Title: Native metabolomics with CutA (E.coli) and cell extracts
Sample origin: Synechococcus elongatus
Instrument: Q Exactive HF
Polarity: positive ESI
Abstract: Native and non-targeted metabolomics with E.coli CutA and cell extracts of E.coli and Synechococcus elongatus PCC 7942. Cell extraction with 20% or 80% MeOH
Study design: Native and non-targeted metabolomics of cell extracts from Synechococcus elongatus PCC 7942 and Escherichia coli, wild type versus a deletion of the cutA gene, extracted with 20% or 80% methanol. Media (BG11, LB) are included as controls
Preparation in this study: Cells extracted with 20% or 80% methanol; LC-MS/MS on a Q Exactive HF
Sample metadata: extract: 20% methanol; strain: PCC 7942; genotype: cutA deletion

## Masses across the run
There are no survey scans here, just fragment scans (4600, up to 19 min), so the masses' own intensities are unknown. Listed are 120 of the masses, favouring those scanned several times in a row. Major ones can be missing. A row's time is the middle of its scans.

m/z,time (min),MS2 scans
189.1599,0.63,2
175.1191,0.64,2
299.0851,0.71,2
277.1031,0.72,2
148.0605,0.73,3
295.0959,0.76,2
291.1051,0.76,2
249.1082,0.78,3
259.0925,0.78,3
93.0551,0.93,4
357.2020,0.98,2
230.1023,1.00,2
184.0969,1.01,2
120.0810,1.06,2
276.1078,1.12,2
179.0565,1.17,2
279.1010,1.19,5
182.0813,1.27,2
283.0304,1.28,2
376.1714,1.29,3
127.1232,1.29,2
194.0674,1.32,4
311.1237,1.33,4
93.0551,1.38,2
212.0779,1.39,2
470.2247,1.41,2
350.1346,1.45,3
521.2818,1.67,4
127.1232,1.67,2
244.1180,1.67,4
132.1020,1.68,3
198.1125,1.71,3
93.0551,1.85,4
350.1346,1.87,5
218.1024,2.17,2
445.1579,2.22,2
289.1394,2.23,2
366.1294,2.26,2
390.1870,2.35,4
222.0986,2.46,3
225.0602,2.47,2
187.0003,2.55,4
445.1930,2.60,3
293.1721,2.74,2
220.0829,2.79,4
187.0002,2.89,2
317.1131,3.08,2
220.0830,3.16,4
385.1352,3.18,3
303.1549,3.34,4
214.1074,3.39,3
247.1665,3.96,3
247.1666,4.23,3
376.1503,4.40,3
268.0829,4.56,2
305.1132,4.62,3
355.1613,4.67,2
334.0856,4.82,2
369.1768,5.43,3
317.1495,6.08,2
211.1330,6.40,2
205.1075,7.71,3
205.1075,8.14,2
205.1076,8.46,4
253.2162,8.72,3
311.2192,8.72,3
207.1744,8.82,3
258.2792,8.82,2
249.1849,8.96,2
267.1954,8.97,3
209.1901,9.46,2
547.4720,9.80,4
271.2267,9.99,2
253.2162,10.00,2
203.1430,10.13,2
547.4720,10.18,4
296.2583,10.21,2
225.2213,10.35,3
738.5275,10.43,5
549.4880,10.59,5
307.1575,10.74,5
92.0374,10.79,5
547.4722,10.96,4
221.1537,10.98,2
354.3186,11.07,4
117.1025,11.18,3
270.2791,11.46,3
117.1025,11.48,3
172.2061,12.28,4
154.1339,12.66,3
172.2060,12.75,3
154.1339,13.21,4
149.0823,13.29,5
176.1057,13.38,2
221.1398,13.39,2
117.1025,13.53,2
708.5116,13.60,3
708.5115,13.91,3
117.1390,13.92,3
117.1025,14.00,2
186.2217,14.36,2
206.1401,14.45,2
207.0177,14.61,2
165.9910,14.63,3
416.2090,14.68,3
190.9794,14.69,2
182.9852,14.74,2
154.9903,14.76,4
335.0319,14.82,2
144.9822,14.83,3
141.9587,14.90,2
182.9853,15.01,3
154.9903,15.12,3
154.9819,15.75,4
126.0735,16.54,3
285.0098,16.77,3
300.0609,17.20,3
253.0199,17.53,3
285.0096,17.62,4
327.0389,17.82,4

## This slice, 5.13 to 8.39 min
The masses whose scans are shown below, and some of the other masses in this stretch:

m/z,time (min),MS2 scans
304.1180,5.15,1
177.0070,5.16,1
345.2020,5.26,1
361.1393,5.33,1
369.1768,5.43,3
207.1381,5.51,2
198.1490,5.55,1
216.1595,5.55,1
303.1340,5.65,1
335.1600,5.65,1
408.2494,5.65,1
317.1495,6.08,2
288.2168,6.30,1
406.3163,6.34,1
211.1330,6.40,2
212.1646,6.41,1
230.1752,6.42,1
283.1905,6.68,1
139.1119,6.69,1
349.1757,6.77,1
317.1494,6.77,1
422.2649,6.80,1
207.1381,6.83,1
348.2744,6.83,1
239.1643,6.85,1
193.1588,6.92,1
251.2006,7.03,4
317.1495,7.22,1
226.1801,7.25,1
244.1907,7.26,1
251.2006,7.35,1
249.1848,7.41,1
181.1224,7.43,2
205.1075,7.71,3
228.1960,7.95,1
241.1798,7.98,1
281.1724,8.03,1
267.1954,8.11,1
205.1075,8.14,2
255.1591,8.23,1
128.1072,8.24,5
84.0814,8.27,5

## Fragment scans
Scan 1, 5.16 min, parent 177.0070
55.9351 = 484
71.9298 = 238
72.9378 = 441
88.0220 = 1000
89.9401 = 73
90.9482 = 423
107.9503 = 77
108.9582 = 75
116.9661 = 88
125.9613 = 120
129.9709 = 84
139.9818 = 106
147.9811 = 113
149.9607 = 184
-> Reads as inorganic or metal-containing ion.

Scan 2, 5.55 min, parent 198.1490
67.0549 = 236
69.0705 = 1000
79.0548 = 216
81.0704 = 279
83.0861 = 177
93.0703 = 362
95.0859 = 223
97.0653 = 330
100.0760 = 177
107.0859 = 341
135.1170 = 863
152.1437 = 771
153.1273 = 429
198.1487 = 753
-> Ion formula C11H20NO2+; adduct and structure open.
Structure candidates, most likely first:
  azacyclododecane-2,12-dione, O=C1CCCCCCCCCC(=O)N1 as [M+H]+ (0.08)
  11-amino-11-oxoundecanoic acid, NC(=O)CCCCCCCCCC(=O)O as [M+H-H2O]+ (in silico) (0.03)
  something else (0.89)
Peak formulas, by exact mass:
  67.0549 C5H7+ loss of C6H13NO2
  69.0705 C5H9+ loss of C6H11NO2
  79.0548 C6H7+ loss of C5H13NO2
  81.0704 C6H9+ loss of C5H11NO2
  83.0861 C6H11+ loss of C5H9NO2
  93.0703 C7H9+ loss of C4H11NO2
  95.0859 C7H11+ loss of C4H9NO2
  97.0653 C6H9O+ loss of C5H11NO
  100.0760 C5H10NO+ loss of C6H10O
  107.0859 C8H11+ loss of C3H9NO2
  135.1170 C10H15+ loss of CH5NO2
  152.1437 C10H18N+ loss of CH2O2
  153.1273 C10H17O+ loss of CH3NO
  198.1487 C11H20NO2+ (precursor)

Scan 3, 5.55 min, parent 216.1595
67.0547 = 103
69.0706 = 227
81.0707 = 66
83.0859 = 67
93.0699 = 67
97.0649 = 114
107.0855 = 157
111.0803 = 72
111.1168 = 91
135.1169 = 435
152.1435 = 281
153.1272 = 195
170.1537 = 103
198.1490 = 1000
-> C11H22NO3+; most likely C11H21NO3 as [M+H]+. No structure assigned.
Structure candidates for C11H21NO3 [M+H]+, most likely first:
  11-amino-11-oxoundecanoic acid, NC(=O)CCCCCCCCCC(=O)O (in silico) (0.19)
  11-amino-2-oxoundecanoic acid, NCCCCCCCCCC(=O)C(=O)O (0.03)
  something else (0.78)
Peak formulas, by exact mass:
  67.0547 C5H7+ loss of C6H15NO3
  69.0706 C5H9+ loss of C6H13NO3
  81.0707 C6H9+ loss of C5H13NO3
  83.0859 C6H11+ loss of C5H11NO3
  93.0699 C7H9+
  97.0649 C6H9O+ loss of C5H13NO2
  107.0855 C8H11+
  111.0803 C7H11O+ loss of C4H11NO2
  111.1168 C8H15+ loss of C3H7NO3
  135.1169 C10H15+
  152.1435 C10H18N+ loss of CH2O2 + H2O
  153.1272 C10H17O+ loss of CH5NO2
  170.1537 C10H20NO+ loss of CH2O2
  198.1490 C11H20NO2+ loss of H2O

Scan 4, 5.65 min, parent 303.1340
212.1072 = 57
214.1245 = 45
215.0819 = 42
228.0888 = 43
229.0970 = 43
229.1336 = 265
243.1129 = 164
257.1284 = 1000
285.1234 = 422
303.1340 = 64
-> Ion formula C16H19N2O4+; adduct and structure open.
Peak formulas, by exact mass:
  212.1072 C14H14NO+ loss of C2H5NO3
  215.0819 C12H11N2O2+ loss of C4H8O2
  229.0970 C13H13N2O2+ loss of C3H6O2
  229.1336 C14H17N2O+ loss of C2H2O3
  243.1129 C14H15N2O2+ loss of C2H4O2
  257.1284 C15H17N2O2+ loss of CH2O2
  285.1234 C16H17N2O3+ loss of H2O
  303.1340 C16H19N2O4+ (precursor)

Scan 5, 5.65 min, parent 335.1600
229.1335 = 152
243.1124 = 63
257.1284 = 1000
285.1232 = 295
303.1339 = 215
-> C17H23N2O5+; most likely C17H22N2O5 as [M+H]+. No structure assigned.
Peak formulas, by exact mass:
  229.1335 C14H17N2O+ loss of C3H6O4
  243.1124 C14H15N2O2+ loss of C3H8O3
  257.1284 C15H17N2O2+ loss of C2H6O3
  285.1232 C16H17N2O3+
  303.1339 C16H19N2O4+ loss of CH4O

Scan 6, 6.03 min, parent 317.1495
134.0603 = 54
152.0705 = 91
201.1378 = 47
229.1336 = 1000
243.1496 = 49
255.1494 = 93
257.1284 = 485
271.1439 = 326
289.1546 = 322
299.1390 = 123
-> C17H21N2O4+; most likely C17H20N2O4 as [M+H]+. No structure assigned. Class: Tetrapyrroles and derivatives.
Structure candidates for C17H20N2O4 [M+H]+, most likely first:
  CCC1=C(C)C(=O)NC1=Cc1[nH]c(C=O)c(CCC(=O)O)c1C (in silico) (0.11)
  CCC1=C(C)C(=Cc2[nH]c(C=O)c(CCC(=O)O)c2C)NC1=O (in silico) (0.05)
  something else (0.84)
Peak formulas, by exact mass:
  134.0603 C8H8NO+ loss of C9H13NO3
  152.0705 C8H10NO2+ loss of C9H11NO2
  229.1336 C14H17N2O+ loss of C3H4O3
  243.1496 C15H19N2O+ loss of C2H2O3
  255.1494 C16H19N2O+ loss of CH2O3
  257.1284 C15H17N2O2+ loss of C2H4O2
  271.1439 C16H19N2O2+ loss of CH2O2
  289.1546 C16H21N2O3+ loss of CO
  299.1390 C17H19N2O3+ loss of H2O

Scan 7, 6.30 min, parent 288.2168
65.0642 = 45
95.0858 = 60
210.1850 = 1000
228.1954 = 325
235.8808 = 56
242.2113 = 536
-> Ion formula C15H30NO4+; adduct and structure open.
Peak formulas, by exact mass:
  95.0858 C7H11+ loss of C8H19NO4
  210.1850 C13H24NO+ loss of C2H6O3
  228.1954 C13H26NO2+ loss of C2H4O2
  242.2113 C14H28NO2+ loss of CH2O2

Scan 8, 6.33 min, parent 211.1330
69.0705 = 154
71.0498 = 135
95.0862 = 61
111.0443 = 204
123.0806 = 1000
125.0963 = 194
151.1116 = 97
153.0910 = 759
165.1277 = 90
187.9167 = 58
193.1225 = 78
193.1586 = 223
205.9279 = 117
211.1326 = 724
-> Ion formula C12H19O3+; adduct and structure open.
Peak formulas, by exact mass:
  69.0705 C5H9+ loss of C7H10O3
  71.0498 C4H7O+ loss of C8H12O2
  95.0862 C7H11+ loss of C5H8O3
  111.0443 C6H7O2+ loss of C6H12O
  123.0806 C8H11O+ loss of C4H8O2
  125.0963 C8H13O+ loss of C4H6O2
  151.1116 C10H15O+ loss of C2H4O2
  153.0910 C9H13O2+ loss of C3H6O
  165.1277 C11H17O+ loss of CH2O2
  193.1225 C12H17O2+ loss of H2O
  211.1326 C12H19O3+ (precursor)

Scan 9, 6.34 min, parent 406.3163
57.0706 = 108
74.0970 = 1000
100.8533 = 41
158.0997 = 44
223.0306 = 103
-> Best ion formula, uncertain: C21H44NO6+.
Peak formulas, by exact mass:
  57.0706 C4H9+
  74.0970 C4H12N+

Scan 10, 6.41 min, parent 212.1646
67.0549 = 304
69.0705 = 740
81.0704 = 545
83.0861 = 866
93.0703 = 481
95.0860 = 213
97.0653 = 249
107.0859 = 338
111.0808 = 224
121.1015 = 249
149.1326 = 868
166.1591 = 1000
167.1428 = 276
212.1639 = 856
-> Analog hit: Dodecanedioic acid | O=C(O)CCCCCCCCCCC(=O)O | [M+H-H2O]+ | delta -0.9840 | +HN -O. That gives C12H22NO2+. The link is tentative.
Peak formulas, by exact mass:
  67.0549 C5H7+ loss of C7H15NO2
  69.0705 C5H9+ loss of C7H13NO2
  81.0704 C6H9+ loss of C6H13NO2
  83.0861 C6H11+ loss of C6H11NO2
  93.0703 C7H9+ loss of C5H13NO2
  95.0860 C7H11+ loss of C5H11NO2
  97.0653 C6H9O+ loss of C6H13NO
  107.0859 C8H11+ loss of C4H11NO2
  111.0808 C7H11O+ loss of C5H11NO
  121.1015 C9H13+ loss of C3H9NO2
  149.1326 C11H17+ loss of CH5NO2
  166.1591 C11H20N+ loss of CH2O2
  167.1428 C11H19O+ loss of CH3NO
  212.1639 C12H22NO2+ (precursor)

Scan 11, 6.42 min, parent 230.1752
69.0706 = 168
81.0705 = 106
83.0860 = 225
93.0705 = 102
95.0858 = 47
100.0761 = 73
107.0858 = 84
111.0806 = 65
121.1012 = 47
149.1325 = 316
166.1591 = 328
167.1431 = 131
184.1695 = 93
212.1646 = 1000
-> C12H24NO3+; most likely C12H23NO3 as [M+H]+. No structure assigned.
Structure candidates for C12H23NO3 [M+H]+, most likely first:
  12-amino-12-oxododecanoic acid, NC(=O)CCCCCCCCCCC(=O)O (in silico) (0.21)
  something else (0.79)
Peak formulas, by exact mass:
  69.0706 C5H9+ loss of C7H15NO3
  81.0705 C6H9+ loss of C6H15NO3
  83.0860 C6H11+ loss of C6H13NO3
  93.0705 C7H9+
  95.0858 C7H11+ loss of C5H13NO3
  100.0761 C5H10NO+ loss of C7H14O2
  107.0858 C8H11+
  111.0806 C7H11O+ loss of C5H13NO2
  121.1012 C9H13+
  149.1325 C11H17+
  166.1591 C11H20N+ loss of CH2O2 + H2O
  167.1431 C11H19O+ loss of CH5NO2
  184.1695 C11H22NO+ loss of CH2O2
  212.1646 C12H22NO2+ loss of H2O

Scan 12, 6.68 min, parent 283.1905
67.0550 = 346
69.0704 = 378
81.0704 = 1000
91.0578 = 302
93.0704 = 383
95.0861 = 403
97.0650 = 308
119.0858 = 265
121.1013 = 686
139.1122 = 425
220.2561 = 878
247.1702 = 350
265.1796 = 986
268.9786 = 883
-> C16H27O4+; most likely C16H26O4 as [M+H]+. No structure assigned.
Structure candidates for C16H26O4 [M+H]+, most likely first:
  C#CCCCCOC(=O)CCCCCCCCC(=O)O (in silico) (0.14)
  bis(prop-2-enyl) decanedioate, C=CCOC(=O)CCCCCCCCC(=O)OCC=C (0.07)
  bis[(Z)-hex-2-enyl] butanedioate, CCCC=CCOC(=O)CCC(=O)OCC=CCCC (0.06)
  something else (0.73)
Peak formulas, by exact mass:
  67.0550 C5H7+
  69.0704 C5H9+
  81.0704 C6H9+
  93.0704 C7H9+ loss of C9H18O4
  95.0861 C7H11+ loss of C9H16O4
  97.0650 C6H9O+ loss of C10H18O3
  119.0858 C9H11+ loss of C7H16O4
  121.1013 C9H13+ loss of C7H14O4
  139.1122 C9H15O+ loss of C7H12O3
  247.1702 C16H23O2+ loss of 2 H2O
  265.1796 C16H25O3+ loss of H2O

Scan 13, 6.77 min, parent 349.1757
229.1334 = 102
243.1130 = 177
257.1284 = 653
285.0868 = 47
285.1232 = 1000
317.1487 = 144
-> C18H25N2O5+; most likely C18H24N2O5 as [M+H]+. No structure assigned.
Peak formulas, by exact mass:
  229.1334 C14H17N2O+ loss of C4H8O4
  243.1130 C14H15N2O2+ loss of C4H10O3
  257.1284 C15H17N2O2+ loss of C3H8O3
  285.1232 C16H17N2O3+

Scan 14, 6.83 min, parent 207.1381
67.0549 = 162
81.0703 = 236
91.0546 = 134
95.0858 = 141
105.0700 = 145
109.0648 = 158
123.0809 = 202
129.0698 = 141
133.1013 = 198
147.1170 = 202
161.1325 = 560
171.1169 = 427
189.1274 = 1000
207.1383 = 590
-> Ion formula C13H19O2+; adduct and structure open.
Peak formulas, by exact mass:
  67.0549 C5H7+ loss of C8H12O2
  81.0703 C6H9+ loss of C7H10O2
  91.0546 C7H7+ loss of C6H12O2
  95.0858 C7H11+ loss of C6H8O2
  105.0700 C8H9+ loss of C5H10O2
  109.0648 C7H9O+ loss of C6H10O
  123.0809 C8H11O+ loss of C5H8O
  129.0698 C10H9+
  133.1013 C10H13+ loss of C3H6O2
  147.1170 C11H15+ loss of C2H4O2
  161.1325 C12H17+ loss of CH2O2
  171.1169 C13H15+ loss of 2 H2O
  189.1274 C13H17O+ loss of H2O
  207.1383 C13H19O2+ (precursor)

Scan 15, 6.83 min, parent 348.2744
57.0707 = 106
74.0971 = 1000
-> Best ion formula, uncertain: C18H38NO5+.
Peak formulas, by exact mass:
  57.0707 C4H9+
  74.0971 C4H12N+

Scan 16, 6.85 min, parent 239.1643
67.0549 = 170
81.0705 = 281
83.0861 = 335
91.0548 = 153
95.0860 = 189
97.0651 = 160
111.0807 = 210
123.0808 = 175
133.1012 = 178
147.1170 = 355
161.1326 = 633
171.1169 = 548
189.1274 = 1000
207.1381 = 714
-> Ion formula C14H23O3+; adduct and structure open.
Peak formulas, by exact mass:
  67.0549 C5H7+ loss of C9H16O3
  81.0705 C6H9+ loss of C8H14O3
  83.0861 C6H11+ loss of C8H12O3
  91.0548 C7H7+ loss of C7H16O3
  95.0860 C7H11+ loss of C7H12O3
  97.0651 C6H9O+ loss of C8H14O2
  111.0807 C7H11O+ loss of C7H12O2
  123.0808 C8H11O+ loss of C6H12O2
  133.1012 C10H13+ loss of C4H10O3
  147.1170 C11H15+ loss of C3H8O3
  161.1326 C12H17+ loss of C2H6O3
  171.1169 C13H15+
  189.1274 C13H17O+
  207.1381 C13H19O2+ loss of CH4O

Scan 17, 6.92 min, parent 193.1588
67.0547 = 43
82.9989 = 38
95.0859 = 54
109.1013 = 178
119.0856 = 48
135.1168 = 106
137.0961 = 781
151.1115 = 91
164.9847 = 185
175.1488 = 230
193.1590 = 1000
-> C13H21O+; most likely C13H20O as [M+H]+. No structure assigned.
Structure candidates for C13H20O [M+H]+, most likely first:
  beta-ionone, CC(=O)C=CC1=C(C)CCCC1(C)C (0.29)
  3,5,5-trimethyl-6-(2-methylprop-1-enyl)cyclohex-3-en-1-one, CC(C)=CC1C(=O)CC(C)=CC1(C)C (0.04)
  something else (0.67)
Peak formulas, by exact mass:
  67.0547 C5H7+ loss of C8H14O
  95.0859 C7H11+ loss of C6H10O
  109.1013 C8H13+ loss of C5H8O
  119.0856 C9H11+ loss of C4H10O
  135.1168 C10H15+ loss of C3H6O
  137.0961 C9H13O+ loss of C4H8
  151.1115 C10H15O+ loss of C3H6
  175.1488 C13H19+ loss of H2O
  193.1590 C13H21O+ (precursor)

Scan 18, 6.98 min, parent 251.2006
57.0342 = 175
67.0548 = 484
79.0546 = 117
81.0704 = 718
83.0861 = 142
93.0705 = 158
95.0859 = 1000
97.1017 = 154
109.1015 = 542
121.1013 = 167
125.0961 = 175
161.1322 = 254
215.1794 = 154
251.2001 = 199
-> Ion formula C16H27O2+; adduct and structure open.
Peak formulas, by exact mass:
  57.0342 C3H5O+ loss of C13H22O
  67.0548 C5H7+ loss of C11H20O2
  79.0546 C6H7+ loss of C10H20O2
  81.0704 C6H9+ loss of C10H18O2
  83.0861 C6H11+ loss of C10H16O2
  93.0705 C7H9+ loss of C9H18O2
  95.0859 C7H11+ loss of C9H16O2
  97.1017 C7H13+ loss of C9H14O2
  109.1015 C8H13+ loss of C8H14O2
  121.1013 C9H13+ loss of C7H14O2
  125.0961 C8H13O+ loss of C8H14O
  161.1322 C12H17+ loss of C4H10O2
  215.1794 C16H23+ loss of 2 H2O
  251.2001 C16H27O2+ (precursor)

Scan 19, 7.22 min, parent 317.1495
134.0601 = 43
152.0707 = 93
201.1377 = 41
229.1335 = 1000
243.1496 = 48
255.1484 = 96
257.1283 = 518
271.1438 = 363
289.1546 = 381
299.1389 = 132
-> C17H21N2O4+; most likely C17H20N2O4 as [M+H]+. No structure assigned.
Structure candidates for C17H20N2O4 [M+H]+, most likely first:
  CCC1=C(C)C(=O)NC1=Cc1[nH]c(C=O)c(CCC(=O)O)c1C (in silico) (0.11)
  CCC1=C(C)C(=Cc2[nH]c(C=O)c(CCC(=O)O)c2C)NC1=O (in silico) (0.05)
  something else (0.84)
Peak formulas, by exact mass:
  134.0601 C8H8NO+ loss of C9H13NO3
  152.0707 C8H10NO2+ loss of C9H11NO2
  229.1335 C14H17N2O+ loss of C3H4O3
  243.1496 C15H19N2O+ loss of C2H2O3
  257.1283 C15H17N2O2+ loss of C2H4O2
  271.1438 C16H19N2O2+ loss of CH2O2
  289.1546 C16H21N2O3+ loss of CO
  299.1389 C17H19N2O3+ loss of H2O

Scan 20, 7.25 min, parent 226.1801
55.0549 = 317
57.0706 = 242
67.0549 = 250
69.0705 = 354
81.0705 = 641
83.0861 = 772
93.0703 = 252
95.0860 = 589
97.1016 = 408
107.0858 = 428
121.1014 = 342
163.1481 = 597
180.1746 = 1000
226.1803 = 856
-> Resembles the [M+H-H2O]+ spectrum of FA 13:1;O2 (m/z 227.1642); the precursor differs by +HN -O. That gives C13H24NO2+. Suggests O replaced by NH (such as acid to amide). The formula is firmer than the structure.
Peak formulas, by exact mass:
  55.0549 C4H7+ loss of C9H17NO2
  57.0706 C4H9+ loss of C9H15NO2
  67.0549 C5H7+ loss of C8H17NO2
  69.0705 C5H9+ loss of C8H15NO2
  81.0705 C6H9+ loss of C7H15NO2
  83.0861 C6H11+ loss of C7H13NO2
  93.0703 C7H9+ loss of C6H15NO2
  95.0860 C7H11+ loss of C6H13NO2
  97.1016 C7H13+ loss of C6H11NO2
  107.0858 C8H11+ loss of C5H13NO2
  121.1014 C9H13+ loss of C4H11NO2
  163.1481 C12H19+ loss of CH5NO2
  180.1746 C12H22N+ loss of CH2O2
  226.1803 C13H24NO2+ (precursor)

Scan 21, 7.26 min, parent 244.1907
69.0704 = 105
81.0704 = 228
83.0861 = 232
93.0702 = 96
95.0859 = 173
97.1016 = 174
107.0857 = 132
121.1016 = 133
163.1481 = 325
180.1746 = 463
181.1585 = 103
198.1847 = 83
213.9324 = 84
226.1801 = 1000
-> C13H26NO3+; most likely C13H25NO3 as [M+H]+. No structure assigned. Class: Fatty Acyls.
Structure candidates for C13H25NO3 [M+H]+, most likely first:
  13-amino-13-oxotridecanoic acid, NC(=O)CCCCCCCCCCCC(=O)O (in silico) (0.21)
  something else (0.79)
Peak formulas, by exact mass:
  69.0704 C5H9+ loss of C8H17NO3
  81.0704 C6H9+ loss of C7H17NO3
  83.0861 C6H11+ loss of C7H15NO3
  93.0702 C7H9+
  95.0859 C7H11+ loss of C6H15NO3
  97.1016 C7H13+ loss of C6H13NO3
  107.0857 C8H11+
  121.1016 C9H13+
  163.1481 C12H19+
  180.1746 C12H22N+ loss of CH2O2 + H2O
  181.1585 C12H21O+ loss of CH5NO2
  198.1847 C12H24NO+ loss of CH2O2
  226.1801 C13H24NO2+ loss of H2O

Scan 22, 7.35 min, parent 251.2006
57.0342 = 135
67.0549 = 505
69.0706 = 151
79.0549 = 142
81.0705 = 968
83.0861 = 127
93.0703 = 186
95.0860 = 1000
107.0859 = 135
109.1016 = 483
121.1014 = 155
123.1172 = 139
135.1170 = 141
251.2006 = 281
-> Ion formula C16H27O2+; adduct and structure open. Class: Fatty Acyls.
Peak formulas, by exact mass:
  57.0342 C3H5O+ loss of C13H22O
  67.0549 C5H7+ loss of C11H20O2
  69.0706 C5H9+ loss of C11H18O2
  79.0549 C6H7+ loss of C10H20O2
  81.0705 C6H9+ loss of C10H18O2
  83.0861 C6H11+ loss of C10H16O2
  93.0703 C7H9+ loss of C9H18O2
  95.0860 C7H11+ loss of C9H16O2
  107.0859 C8H11+ loss of C8H16O2
  109.1016 C8H13+ loss of C8H14O2
  121.1014 C9H13+ loss of C7H14O2
  123.1172 C9H15+ loss of C7H12O2
  135.1170 C10H15+ loss of C6H12O2
  251.2006 C16H27O2+ (precursor)

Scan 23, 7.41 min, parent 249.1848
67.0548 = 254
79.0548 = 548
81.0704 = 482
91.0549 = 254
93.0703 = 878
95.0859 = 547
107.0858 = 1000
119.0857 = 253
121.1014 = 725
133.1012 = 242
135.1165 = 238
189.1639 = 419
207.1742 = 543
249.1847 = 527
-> Ion formula C16H25O2+; adduct and structure open.
Peak formulas, by exact mass:
  67.0548 C5H7+ loss of C11H18O2
  79.0548 C6H7+ loss of C10H18O2
  81.0704 C6H9+ loss of C10H16O2
  91.0549 C7H7+ loss of C9H18O2
  93.0703 C7H9+ loss of C9H16O2
  95.0859 C7H11+ loss of C9H14O2
  107.0858 C8H11+ loss of C8H14O2
  119.0857 C9H11+ loss of C7H14O2
  121.1014 C9H13+ loss of C7H12O2
  133.1012 C10H13+ loss of C6H12O2
  135.1165 C10H15+ loss of C6H10O2
  189.1639 C14H21+ loss of C2H4O2
  207.1742 C14H23O+ loss of C2H2O
  249.1847 C16H25O2+ (precursor)

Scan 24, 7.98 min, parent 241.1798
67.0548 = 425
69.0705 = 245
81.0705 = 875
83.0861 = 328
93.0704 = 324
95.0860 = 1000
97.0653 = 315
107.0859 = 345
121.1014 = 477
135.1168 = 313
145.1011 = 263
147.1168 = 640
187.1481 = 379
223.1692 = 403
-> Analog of FA 18:2;O; mass difference -56.0626, -C4H8. Formula C14H24O3, [M+H]+. Most simply C4H8 fewer (shorter chain), position undetermined. The link is tentative.
Peak formulas, by exact mass:
  67.0548 C5H7+ loss of C9H18O3
  69.0705 C5H9+ loss of C9H16O3
  81.0705 C6H9+ loss of C8H16O3
  83.0861 C6H11+ loss of C8H14O3
  93.0704 C7H9+ loss of C7H16O3
  95.0860 C7H11+ loss of C7H14O3
  97.0653 C6H9O+ loss of C8H16O2
  107.0859 C8H11+ loss of C6H14O3
  121.1014 C9H13+ loss of C5H12O3
  135.1168 C10H15+ loss of C4H10O3
  145.1011 C11H13+
  147.1168 C11H15+
  187.1481 C14H19+ loss of 3 H2O
  223.1692 C14H23O2+ loss of H2O

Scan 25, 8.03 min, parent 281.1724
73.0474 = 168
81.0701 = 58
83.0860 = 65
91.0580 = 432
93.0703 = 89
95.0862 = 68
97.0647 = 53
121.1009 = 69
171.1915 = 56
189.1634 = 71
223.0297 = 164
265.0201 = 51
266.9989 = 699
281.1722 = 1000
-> Reads as siloxane background ion.

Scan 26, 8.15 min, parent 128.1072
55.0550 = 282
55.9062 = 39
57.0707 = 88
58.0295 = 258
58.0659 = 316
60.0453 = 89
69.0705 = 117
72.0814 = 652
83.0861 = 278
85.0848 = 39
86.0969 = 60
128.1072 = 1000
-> C7H14NO+; most likely C7H13NO as [M+H]+. No structure assigned.
Peak formulas, by exact mass:
  55.0550 C4H7+ loss of C3H7NO
  57.0707 C4H9+ loss of C3H5NO
  58.0295 C2H4NO+ loss of C5H10
  58.0659 C3H8N+ loss of C4H6O
  60.0453 C2H6NO+ loss of C5H8
  69.0705 C5H9+ loss of C2H5NO
  72.0814 C4H10N+ loss of C3H4O
  83.0861 C6H11+ loss of CH3NO
  86.0969 C5H12N+ loss of C2H2O
  128.1072 C7H14NO+ (precursor)

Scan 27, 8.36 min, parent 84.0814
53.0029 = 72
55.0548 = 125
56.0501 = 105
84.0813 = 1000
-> Best ion formula, uncertain: C5H10N+.
Structure candidates for C5H9N [M+H]+, most likely first:
  2-methyl-1-azabicyclo[1.1.1]pentane, CC1C2CN1C2 (0.10)
  1,2,3,6-Tetrahydropyridine, C1=CCNCC1 (0.07)
  2-Methylbutyronitrile, CCC(C)C#N (0.05)
  something else (0.78)
Peak formulas, by exact mass:
  55.0548 C4H7+ loss of CH3N
  56.0501 C3H6N+ loss of C2H4
  84.0813 C5H10N+ (precursor)

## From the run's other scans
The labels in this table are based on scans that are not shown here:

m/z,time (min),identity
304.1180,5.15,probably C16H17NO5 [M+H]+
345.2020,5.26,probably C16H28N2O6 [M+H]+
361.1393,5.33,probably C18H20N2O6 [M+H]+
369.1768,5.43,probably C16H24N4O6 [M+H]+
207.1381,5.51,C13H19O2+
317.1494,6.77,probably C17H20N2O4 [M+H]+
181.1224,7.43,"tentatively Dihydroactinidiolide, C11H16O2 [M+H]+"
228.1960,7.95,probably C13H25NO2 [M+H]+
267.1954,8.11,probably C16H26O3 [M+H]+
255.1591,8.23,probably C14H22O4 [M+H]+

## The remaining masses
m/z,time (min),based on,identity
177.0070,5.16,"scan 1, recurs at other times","probably an inorganic or metal-containing ion (perhaps background, or a peak's tail)"
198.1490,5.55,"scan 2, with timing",probably [M+H-H2O]+ of the molecule that gives 216.1595 (C11H21NO3)
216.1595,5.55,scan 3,probably C11H21NO3 [M+H]+
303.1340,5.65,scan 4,C16H19N2O4+
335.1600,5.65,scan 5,probably C17H22N2O5 [M+H]+
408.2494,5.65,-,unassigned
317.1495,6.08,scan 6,probably C17H20N2O4 [M+H]+
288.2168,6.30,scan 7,C15H30NO4+
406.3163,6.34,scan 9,tentatively C21H44NO6+
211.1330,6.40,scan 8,C12H19O3+
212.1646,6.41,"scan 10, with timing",probably [M+H-H2O]+ of the molecule that gives 230.1752 (C12H23NO3)
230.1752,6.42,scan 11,probably C12H23NO3 [M+H]+
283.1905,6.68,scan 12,probably C16H26O4 [M+H]+
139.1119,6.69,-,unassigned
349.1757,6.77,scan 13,probably C18H24N2O5 [M+H]+
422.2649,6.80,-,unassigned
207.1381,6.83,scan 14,C13H19O2+
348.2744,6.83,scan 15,tentatively C18H38NO5+
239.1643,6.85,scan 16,C14H23O3+
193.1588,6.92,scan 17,probably C13H20O [M+H]+
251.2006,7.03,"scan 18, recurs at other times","C16H27O2+ (perhaps background, or a peak's tail)"
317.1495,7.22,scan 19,probably C17H20N2O4 [M+H]+
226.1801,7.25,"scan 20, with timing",probably [M+H-H2O]+ of the molecule that gives 244.1907 (C13H25NO3)
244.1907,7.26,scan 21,probably C13H25NO3 [M+H]+
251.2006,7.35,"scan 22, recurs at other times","C16H27O2+ (perhaps background, or a peak's tail)"
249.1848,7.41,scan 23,C16H25O2+
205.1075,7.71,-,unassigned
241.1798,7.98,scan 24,probably C14H24O3 [M+H]+
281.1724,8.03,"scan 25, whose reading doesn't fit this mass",unassigned
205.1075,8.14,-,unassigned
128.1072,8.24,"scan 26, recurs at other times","probably C7H13NO [M+H]+ (perhaps background, or a peak's tail)"
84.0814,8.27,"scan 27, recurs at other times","tentatively C5H10N+ (perhaps background, or a peak's tail)"

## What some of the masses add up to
- At 5.55 min, 2 masses probably come from one molecule, C11H21NO3: 216.1595 [M+H]+ and 198.1490 [M+H-H2O]+.
- At 6.42 min, 2 masses probably come from one molecule, C12H23NO3: 230.1752 [M+H]+ and 212.1646 [M+H-H2O]+.
- At 7.26 min, 2 masses probably come from one molecule, C13H25NO3: 244.1907 [M+H]+ and 226.1801 [M+H-H2O]+.